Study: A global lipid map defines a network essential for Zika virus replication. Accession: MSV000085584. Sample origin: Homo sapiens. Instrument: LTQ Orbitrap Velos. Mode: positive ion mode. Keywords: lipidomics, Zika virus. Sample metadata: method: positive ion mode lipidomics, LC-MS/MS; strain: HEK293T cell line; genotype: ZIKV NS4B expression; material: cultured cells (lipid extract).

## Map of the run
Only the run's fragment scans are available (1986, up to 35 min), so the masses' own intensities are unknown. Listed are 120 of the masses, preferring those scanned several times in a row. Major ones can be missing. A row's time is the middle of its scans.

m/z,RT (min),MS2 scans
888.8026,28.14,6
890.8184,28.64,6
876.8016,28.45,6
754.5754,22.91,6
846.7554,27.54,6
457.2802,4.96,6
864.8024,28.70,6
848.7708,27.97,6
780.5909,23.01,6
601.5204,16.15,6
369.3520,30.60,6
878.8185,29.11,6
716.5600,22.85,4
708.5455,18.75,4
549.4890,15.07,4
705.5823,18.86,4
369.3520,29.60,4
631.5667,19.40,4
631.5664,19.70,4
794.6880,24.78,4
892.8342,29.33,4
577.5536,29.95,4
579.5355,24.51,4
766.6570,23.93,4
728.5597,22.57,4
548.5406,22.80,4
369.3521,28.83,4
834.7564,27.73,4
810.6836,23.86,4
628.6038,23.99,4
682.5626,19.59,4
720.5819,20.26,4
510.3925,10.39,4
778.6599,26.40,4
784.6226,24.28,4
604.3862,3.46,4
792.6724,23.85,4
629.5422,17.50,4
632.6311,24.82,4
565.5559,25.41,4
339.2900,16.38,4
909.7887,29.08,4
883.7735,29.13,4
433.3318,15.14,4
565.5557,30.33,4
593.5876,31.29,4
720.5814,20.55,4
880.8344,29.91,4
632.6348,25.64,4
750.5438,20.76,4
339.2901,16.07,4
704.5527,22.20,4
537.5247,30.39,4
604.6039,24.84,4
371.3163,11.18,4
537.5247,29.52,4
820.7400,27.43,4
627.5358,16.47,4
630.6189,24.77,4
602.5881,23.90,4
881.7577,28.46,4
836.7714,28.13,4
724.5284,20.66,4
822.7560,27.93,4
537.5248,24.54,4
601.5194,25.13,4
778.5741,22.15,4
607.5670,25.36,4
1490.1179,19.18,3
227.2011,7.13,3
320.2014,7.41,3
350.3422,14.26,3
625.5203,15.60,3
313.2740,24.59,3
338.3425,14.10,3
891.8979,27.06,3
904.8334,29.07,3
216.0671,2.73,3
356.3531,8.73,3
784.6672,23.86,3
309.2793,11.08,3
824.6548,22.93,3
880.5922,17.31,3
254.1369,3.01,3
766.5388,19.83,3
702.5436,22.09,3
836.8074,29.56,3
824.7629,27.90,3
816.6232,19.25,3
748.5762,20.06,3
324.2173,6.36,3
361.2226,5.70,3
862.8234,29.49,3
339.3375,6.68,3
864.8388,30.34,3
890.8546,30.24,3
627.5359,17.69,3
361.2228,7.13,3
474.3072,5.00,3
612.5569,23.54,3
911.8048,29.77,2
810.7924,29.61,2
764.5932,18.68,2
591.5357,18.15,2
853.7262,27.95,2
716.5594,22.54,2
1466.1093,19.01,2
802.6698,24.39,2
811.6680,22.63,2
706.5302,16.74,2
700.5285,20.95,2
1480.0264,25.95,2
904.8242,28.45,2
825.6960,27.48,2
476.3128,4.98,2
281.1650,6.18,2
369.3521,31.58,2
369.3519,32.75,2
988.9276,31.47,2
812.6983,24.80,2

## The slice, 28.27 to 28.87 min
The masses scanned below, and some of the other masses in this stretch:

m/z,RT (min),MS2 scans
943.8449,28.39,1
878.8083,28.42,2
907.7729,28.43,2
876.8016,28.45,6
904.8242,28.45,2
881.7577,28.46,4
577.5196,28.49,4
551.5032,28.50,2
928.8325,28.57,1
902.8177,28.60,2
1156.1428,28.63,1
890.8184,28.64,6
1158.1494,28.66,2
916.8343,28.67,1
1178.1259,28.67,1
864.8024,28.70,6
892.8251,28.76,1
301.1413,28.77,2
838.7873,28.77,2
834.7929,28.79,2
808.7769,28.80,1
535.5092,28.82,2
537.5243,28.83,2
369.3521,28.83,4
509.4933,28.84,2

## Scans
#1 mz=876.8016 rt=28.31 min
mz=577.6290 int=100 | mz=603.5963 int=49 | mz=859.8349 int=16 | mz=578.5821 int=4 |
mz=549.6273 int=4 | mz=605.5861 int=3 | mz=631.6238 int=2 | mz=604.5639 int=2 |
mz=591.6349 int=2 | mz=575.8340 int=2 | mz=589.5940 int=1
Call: Composition C55H106NO6+; not identified further. Likely class: Glycerolipids. A better scan would help confirm this.
Peaks:
- 577.6290 = C40H81O+

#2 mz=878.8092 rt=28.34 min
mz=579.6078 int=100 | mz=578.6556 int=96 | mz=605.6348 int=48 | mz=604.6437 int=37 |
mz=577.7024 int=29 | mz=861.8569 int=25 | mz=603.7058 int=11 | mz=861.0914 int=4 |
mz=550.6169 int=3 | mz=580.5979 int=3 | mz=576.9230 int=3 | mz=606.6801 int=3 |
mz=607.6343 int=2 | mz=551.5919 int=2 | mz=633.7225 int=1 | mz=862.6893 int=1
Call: Composition C55H106NO6+; not identified further. What was isolated is the M+2 isotope of that ion.

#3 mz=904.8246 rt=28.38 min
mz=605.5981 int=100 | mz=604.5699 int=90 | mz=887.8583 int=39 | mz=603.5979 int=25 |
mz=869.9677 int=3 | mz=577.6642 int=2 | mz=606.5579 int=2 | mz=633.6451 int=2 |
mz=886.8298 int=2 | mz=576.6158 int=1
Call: Ion formula probably C57H108NO6+. What was isolated is the M+2 isotope of that ion.

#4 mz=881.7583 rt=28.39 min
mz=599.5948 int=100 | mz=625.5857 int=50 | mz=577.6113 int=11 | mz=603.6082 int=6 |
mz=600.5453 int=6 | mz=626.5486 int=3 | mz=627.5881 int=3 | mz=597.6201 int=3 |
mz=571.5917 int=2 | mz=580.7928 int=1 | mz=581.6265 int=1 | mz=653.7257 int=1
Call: Composition C55H102NaO6+; not identified further. A better scan would help confirm this.

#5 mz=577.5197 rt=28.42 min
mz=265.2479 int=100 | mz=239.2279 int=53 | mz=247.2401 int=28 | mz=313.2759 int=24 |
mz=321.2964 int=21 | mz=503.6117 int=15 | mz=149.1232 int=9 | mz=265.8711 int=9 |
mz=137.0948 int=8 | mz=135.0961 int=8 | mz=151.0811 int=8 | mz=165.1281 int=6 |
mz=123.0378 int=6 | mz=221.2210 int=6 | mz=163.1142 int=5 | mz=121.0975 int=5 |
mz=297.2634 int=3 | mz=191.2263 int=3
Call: Ion formula probably C37H69O4+. Much of the strong signal is not assigned to this ion.

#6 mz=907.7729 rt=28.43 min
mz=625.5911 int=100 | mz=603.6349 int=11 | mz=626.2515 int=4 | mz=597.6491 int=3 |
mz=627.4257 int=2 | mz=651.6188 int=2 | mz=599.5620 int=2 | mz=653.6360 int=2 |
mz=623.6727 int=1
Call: Ion C57H104NaO6+, likely [M+Na]+ of C57H104O6; structure open. Likely class: Glycerolipids. A better scan would help confirm this.
Peaks:
- 625.5911 = C41H78NaO2+

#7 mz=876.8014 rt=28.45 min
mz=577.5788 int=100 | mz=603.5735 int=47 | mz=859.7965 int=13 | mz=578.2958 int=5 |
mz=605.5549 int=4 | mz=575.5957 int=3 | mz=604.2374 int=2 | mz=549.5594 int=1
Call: Ion formula probably C55H106NO6+. A better scan would help confirm this.
Peaks:
- 603.5735 = C40H75O3+

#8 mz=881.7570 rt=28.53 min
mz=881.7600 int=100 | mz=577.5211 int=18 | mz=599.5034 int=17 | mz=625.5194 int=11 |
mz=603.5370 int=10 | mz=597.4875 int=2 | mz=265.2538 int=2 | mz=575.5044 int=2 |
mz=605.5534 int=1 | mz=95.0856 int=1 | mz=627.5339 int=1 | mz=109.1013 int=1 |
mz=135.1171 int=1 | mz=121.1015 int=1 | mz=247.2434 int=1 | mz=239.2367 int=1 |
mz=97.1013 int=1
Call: Ion C55H102NaO6+, likely [M+Na]+ of C55H102O6; structure open. Likely class: Glycerolipids.
Peaks:
- 95.0856 = C7H11+
- 109.1013 = C8H13+
- 135.1171 = C10H15+
- 265.2538 = C18H33O+
- 577.5211 = C37H69O4+
- 597.4875 = C37H66NaO4+
- 603.5370 = C39H71O4+
- 605.5534 = C39H73O4+
- 625.5194 = C39H70NaO4+
- 627.5339 = C39H72NaO4+
- 881.7600 = C55H102NaO6+ (precursor)

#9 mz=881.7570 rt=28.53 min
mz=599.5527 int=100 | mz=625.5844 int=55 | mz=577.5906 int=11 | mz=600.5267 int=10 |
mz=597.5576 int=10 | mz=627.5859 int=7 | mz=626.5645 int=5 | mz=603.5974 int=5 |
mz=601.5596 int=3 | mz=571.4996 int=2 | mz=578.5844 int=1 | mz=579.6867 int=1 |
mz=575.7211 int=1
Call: Composition C55H102NaO6+; not identified further. A better scan would help confirm this.

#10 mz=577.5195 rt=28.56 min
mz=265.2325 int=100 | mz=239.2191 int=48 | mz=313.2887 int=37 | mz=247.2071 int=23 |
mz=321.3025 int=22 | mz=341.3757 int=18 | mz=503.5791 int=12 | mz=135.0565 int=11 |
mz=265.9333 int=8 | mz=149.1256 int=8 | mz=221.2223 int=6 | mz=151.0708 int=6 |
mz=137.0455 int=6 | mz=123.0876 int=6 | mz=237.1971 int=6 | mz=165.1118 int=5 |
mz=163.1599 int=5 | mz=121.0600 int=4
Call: Composition C37H69O4+; not identified further. A better scan would help confirm this.

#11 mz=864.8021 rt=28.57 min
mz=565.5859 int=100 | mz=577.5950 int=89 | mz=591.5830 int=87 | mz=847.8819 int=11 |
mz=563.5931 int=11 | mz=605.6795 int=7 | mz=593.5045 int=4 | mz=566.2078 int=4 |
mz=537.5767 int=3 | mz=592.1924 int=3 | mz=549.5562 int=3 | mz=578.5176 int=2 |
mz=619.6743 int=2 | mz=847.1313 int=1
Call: Composition C54H106NO6+; not identified further. A better scan would help confirm this.

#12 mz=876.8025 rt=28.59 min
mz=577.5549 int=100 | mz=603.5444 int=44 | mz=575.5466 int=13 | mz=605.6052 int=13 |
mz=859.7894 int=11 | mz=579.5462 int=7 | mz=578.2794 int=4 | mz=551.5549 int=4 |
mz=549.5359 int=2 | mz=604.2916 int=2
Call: Appears at about the same time as scan 8, and the two masses fit one molecule, C55H102O6, as [M+Na]+ there and [M+NH4]+ here. The ion is then C55H106NO6+.

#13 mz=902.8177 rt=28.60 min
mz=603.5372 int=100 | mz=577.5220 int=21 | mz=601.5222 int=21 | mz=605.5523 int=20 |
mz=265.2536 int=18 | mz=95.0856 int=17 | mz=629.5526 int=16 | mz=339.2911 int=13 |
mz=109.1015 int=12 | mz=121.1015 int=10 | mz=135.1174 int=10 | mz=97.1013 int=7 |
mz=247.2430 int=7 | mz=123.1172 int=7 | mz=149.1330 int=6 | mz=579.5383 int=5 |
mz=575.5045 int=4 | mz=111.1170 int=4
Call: triacylglycerol; TG 54:3; C57H104O6; [M+NH4]+.
Peaks:
- 95.0856 = C7H11+
- 97.1013 = C7H13+
- 109.1015 = C8H13+
- 111.1170 = C8H15+
- 121.1015 = C9H13+
- 123.1172 = C9H15+
- 135.1174 = C10H15+
- 149.1330 = C11H17+
- 247.2430 = C18H31+
- 265.2536 = C18H33O+
- 339.2911 = C21H39O3+
- 575.5045 = C37H67O4+
- 577.5220 = C37H69O4+
- 579.5383 = C37H71O4+
- 601.5222 = C39H69O4+
- 603.5372 = C39H71O4+
- 605.5523 = C39H73O4+
- 629.5526 = C41H73O4+

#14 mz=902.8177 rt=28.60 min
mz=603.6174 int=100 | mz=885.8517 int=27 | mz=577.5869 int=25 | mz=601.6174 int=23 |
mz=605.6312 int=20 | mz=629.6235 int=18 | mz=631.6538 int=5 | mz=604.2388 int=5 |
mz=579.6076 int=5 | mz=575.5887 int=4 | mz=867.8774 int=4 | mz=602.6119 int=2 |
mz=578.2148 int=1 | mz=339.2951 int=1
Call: Composition C57H108NO6+; not identified further.

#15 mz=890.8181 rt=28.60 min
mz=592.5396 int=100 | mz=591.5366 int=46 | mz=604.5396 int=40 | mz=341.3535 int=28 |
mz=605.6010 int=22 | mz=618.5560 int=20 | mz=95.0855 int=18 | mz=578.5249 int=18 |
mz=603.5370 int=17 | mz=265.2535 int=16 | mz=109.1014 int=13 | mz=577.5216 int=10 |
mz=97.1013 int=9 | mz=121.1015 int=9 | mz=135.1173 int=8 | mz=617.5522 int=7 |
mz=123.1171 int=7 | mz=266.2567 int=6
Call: Lipid: TG 53:2 (C56H104O6, [M+NH4]+).
Peaks:
- 95.0855 = C7H11+
- 97.1013 = C7H13+
- 109.1014 = C8H13+
- 121.1015 = C9H13+
- 123.1171 = C9H15+
- 135.1173 = C10H15+
- 265.2535 = C18H33O+
- 577.5216 = C37H69O4+
- 591.5366 = C38H71O4+
- 603.5370 = C39H71O4+
- 617.5522 = C40H73O4+

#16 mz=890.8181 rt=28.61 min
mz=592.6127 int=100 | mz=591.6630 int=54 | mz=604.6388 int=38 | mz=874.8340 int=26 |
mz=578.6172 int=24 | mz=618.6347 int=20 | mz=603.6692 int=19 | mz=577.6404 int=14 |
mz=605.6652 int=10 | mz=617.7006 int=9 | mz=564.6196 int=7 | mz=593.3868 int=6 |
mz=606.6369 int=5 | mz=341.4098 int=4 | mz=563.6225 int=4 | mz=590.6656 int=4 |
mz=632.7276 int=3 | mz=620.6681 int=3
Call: Ion formula probably C56H108NO6+.

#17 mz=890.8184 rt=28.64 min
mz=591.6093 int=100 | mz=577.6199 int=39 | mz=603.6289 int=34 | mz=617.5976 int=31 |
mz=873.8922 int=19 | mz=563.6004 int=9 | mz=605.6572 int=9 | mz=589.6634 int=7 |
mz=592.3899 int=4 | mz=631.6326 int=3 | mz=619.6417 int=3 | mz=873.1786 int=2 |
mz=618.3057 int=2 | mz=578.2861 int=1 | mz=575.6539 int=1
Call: Ion formula probably C56H108NO6+. A better scan would help confirm this.

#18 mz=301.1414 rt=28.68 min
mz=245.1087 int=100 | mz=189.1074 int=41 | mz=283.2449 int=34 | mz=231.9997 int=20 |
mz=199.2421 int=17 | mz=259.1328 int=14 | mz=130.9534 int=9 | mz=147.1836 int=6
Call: Ion formula probably C16H22NaO4+. A better scan would help confirm this. Much of the strong signal is not assigned to this ion.

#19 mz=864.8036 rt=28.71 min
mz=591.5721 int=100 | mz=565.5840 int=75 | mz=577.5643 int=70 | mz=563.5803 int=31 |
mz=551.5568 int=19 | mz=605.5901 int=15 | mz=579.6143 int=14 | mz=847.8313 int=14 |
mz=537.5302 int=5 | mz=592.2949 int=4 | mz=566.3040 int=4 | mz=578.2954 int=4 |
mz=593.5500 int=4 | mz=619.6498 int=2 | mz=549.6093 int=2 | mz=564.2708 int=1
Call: Composition C54H106NO6+; not identified further. A better scan would help confirm this.

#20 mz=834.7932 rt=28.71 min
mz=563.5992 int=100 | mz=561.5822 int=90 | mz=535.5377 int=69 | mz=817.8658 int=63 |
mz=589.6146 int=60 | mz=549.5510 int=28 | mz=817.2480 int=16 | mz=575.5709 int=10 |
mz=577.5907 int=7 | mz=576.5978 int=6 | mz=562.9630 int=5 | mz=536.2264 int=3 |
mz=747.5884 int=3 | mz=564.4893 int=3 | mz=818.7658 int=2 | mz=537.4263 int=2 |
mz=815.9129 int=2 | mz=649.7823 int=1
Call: Ion formula probably C53H104NO5+. A better scan would help confirm this.

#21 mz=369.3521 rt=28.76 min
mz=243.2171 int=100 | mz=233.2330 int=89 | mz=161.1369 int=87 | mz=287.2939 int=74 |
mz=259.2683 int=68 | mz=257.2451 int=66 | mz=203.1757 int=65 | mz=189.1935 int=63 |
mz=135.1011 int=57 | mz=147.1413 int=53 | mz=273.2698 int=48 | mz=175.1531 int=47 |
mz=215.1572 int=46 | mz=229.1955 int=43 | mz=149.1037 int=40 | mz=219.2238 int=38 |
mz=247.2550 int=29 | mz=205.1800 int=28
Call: Ion formula probably C27H45+. A better scan would help confirm this. Much of the strong signal is not assigned to this ion.

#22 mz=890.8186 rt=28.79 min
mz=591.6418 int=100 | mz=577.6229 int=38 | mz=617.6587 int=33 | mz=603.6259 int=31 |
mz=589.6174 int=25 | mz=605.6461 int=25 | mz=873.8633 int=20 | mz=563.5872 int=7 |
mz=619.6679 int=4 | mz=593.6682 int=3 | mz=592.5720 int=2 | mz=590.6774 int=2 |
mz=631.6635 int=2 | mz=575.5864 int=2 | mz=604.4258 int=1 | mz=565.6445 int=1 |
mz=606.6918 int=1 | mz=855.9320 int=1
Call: Ion formula probably C56H108NO6+. A better scan would help confirm this.

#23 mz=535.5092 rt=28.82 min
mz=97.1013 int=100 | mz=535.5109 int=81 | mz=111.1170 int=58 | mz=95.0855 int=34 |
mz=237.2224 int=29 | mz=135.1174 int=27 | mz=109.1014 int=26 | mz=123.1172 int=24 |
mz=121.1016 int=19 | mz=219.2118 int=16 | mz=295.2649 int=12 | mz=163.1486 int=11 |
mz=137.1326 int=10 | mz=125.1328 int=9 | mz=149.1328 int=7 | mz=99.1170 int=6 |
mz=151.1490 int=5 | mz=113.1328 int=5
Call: Ion formula probably C35H67O3+.
Peaks:
- 95.0855 = C7H11+
- 97.1013 = C7H13+
- 99.1170 = C7H15+
- 109.1014 = C8H13+
- 111.1170 = C8H15+
- 113.1328 = C8H17+
- 121.1016 = C9H13+
- 123.1172 = C9H15+
- 125.1328 = C9H17+
- 135.1174 = C10H15+
- 137.1326 = C10H17+
- 149.1328 = C11H17+
- 151.1490 = C11H19+
- 163.1486 = C12H19+
- 219.2118 = C16H27+
- 237.2224 = C16H29O+
- 295.2649 = C19H35O2+
- 535.5109 = C35H67O3+ (precursor)

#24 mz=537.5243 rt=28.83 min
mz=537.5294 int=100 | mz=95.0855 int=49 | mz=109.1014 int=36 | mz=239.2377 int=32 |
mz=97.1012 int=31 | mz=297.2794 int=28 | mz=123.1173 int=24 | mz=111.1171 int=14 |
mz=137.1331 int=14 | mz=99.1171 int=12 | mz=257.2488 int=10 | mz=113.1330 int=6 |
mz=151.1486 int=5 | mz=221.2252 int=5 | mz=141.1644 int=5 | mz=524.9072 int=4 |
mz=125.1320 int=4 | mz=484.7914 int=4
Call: Formula candidates: C35H69O3+ 0.81. Top candidate: [M+H]+ of C35H68O3. If C35H69O3+: peaks explained: 297.2794 C19H37O2+, 257.2488 C16H33O2+, 239.2377 C16H31O+, 151.1486 C11H19+, 141.1644 C10H21+, 137.1331 C10H17+, 125.1320 C9H17+, 123.1173 C9H15+, 113.1330 C8H17+, 111.1171 C8H15+, 109.1014 C8H13+, 99.1171 C7H15+, 97.1012 C7H13+, 95.0855 C7H11+.

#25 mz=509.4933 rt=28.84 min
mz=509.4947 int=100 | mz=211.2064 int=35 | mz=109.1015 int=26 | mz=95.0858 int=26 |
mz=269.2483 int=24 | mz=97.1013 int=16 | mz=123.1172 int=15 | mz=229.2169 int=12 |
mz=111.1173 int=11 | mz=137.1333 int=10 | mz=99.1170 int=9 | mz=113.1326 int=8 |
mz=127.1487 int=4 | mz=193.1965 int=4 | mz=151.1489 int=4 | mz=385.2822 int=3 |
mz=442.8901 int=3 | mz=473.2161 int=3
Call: Ion formula probably C33H65O3+.
Peaks:
- 95.0858 = C7H11+
- 97.1013 = C7H13+
- 99.1170 = C7H15+
- 109.1015 = C8H13+
- 111.1173 = C8H15+
- 113.1326 = C8H17+
- 123.1172 = C9H15+
- 127.1487 = C9H19+
- 137.1333 = C10H17+
- 151.1489 = C11H19+
- 193.1965 = C14H25+
- 211.2064 = C14H27O+
- 229.2169 = C14H29O2+
- 269.2483 = C17H33O2+
- 509.4947 = C33H65O3+ (precursor)

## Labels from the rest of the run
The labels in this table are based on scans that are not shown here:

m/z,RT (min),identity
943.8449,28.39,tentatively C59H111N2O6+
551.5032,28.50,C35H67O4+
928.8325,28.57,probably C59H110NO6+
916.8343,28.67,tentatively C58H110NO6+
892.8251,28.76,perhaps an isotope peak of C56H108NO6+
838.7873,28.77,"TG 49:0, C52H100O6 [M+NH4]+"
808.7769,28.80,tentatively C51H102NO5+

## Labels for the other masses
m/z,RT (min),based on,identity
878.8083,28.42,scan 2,perhaps an isotope peak of C55H106NO6+
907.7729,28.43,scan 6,probably C57H104O6 [M+Na]+
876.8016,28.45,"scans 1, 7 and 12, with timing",probably [M+NH4]+ of the molecule that gives 881.7577 (C55H102O6)
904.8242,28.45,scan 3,perhaps an isotope peak of C57H108NO6+
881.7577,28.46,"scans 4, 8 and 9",probably C55H102O6 [M+Na]+
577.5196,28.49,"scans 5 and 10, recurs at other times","tentatively C37H69O4+ (the spectrum may be mixed) (perhaps background, or a peak's tail)"
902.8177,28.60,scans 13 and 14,"TG 54:3, C57H104O6 [M+NH4]+"
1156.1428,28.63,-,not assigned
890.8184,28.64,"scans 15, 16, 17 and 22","TG 53:2, C56H104O6 [M+NH4]+"
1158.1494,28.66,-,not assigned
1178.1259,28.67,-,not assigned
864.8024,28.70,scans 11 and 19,probably C54H106NO6+
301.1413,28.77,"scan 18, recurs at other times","tentatively C16H22NaO4+ (the spectrum may be mixed) (perhaps background, or a peak's tail)"
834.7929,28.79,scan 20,tentatively C53H104NO5+
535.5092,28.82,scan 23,tentatively C35H67O3+
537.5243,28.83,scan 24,not assigned
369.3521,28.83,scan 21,tentatively C27H45+ (the spectrum may be mixed)
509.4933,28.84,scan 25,tentatively C33H65O3+

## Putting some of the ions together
- At 28.46 min, 2 masses probably come from one molecule, C55H102O6: 881.7577 [M+Na]+ and 876.8016 [M+NH4]+.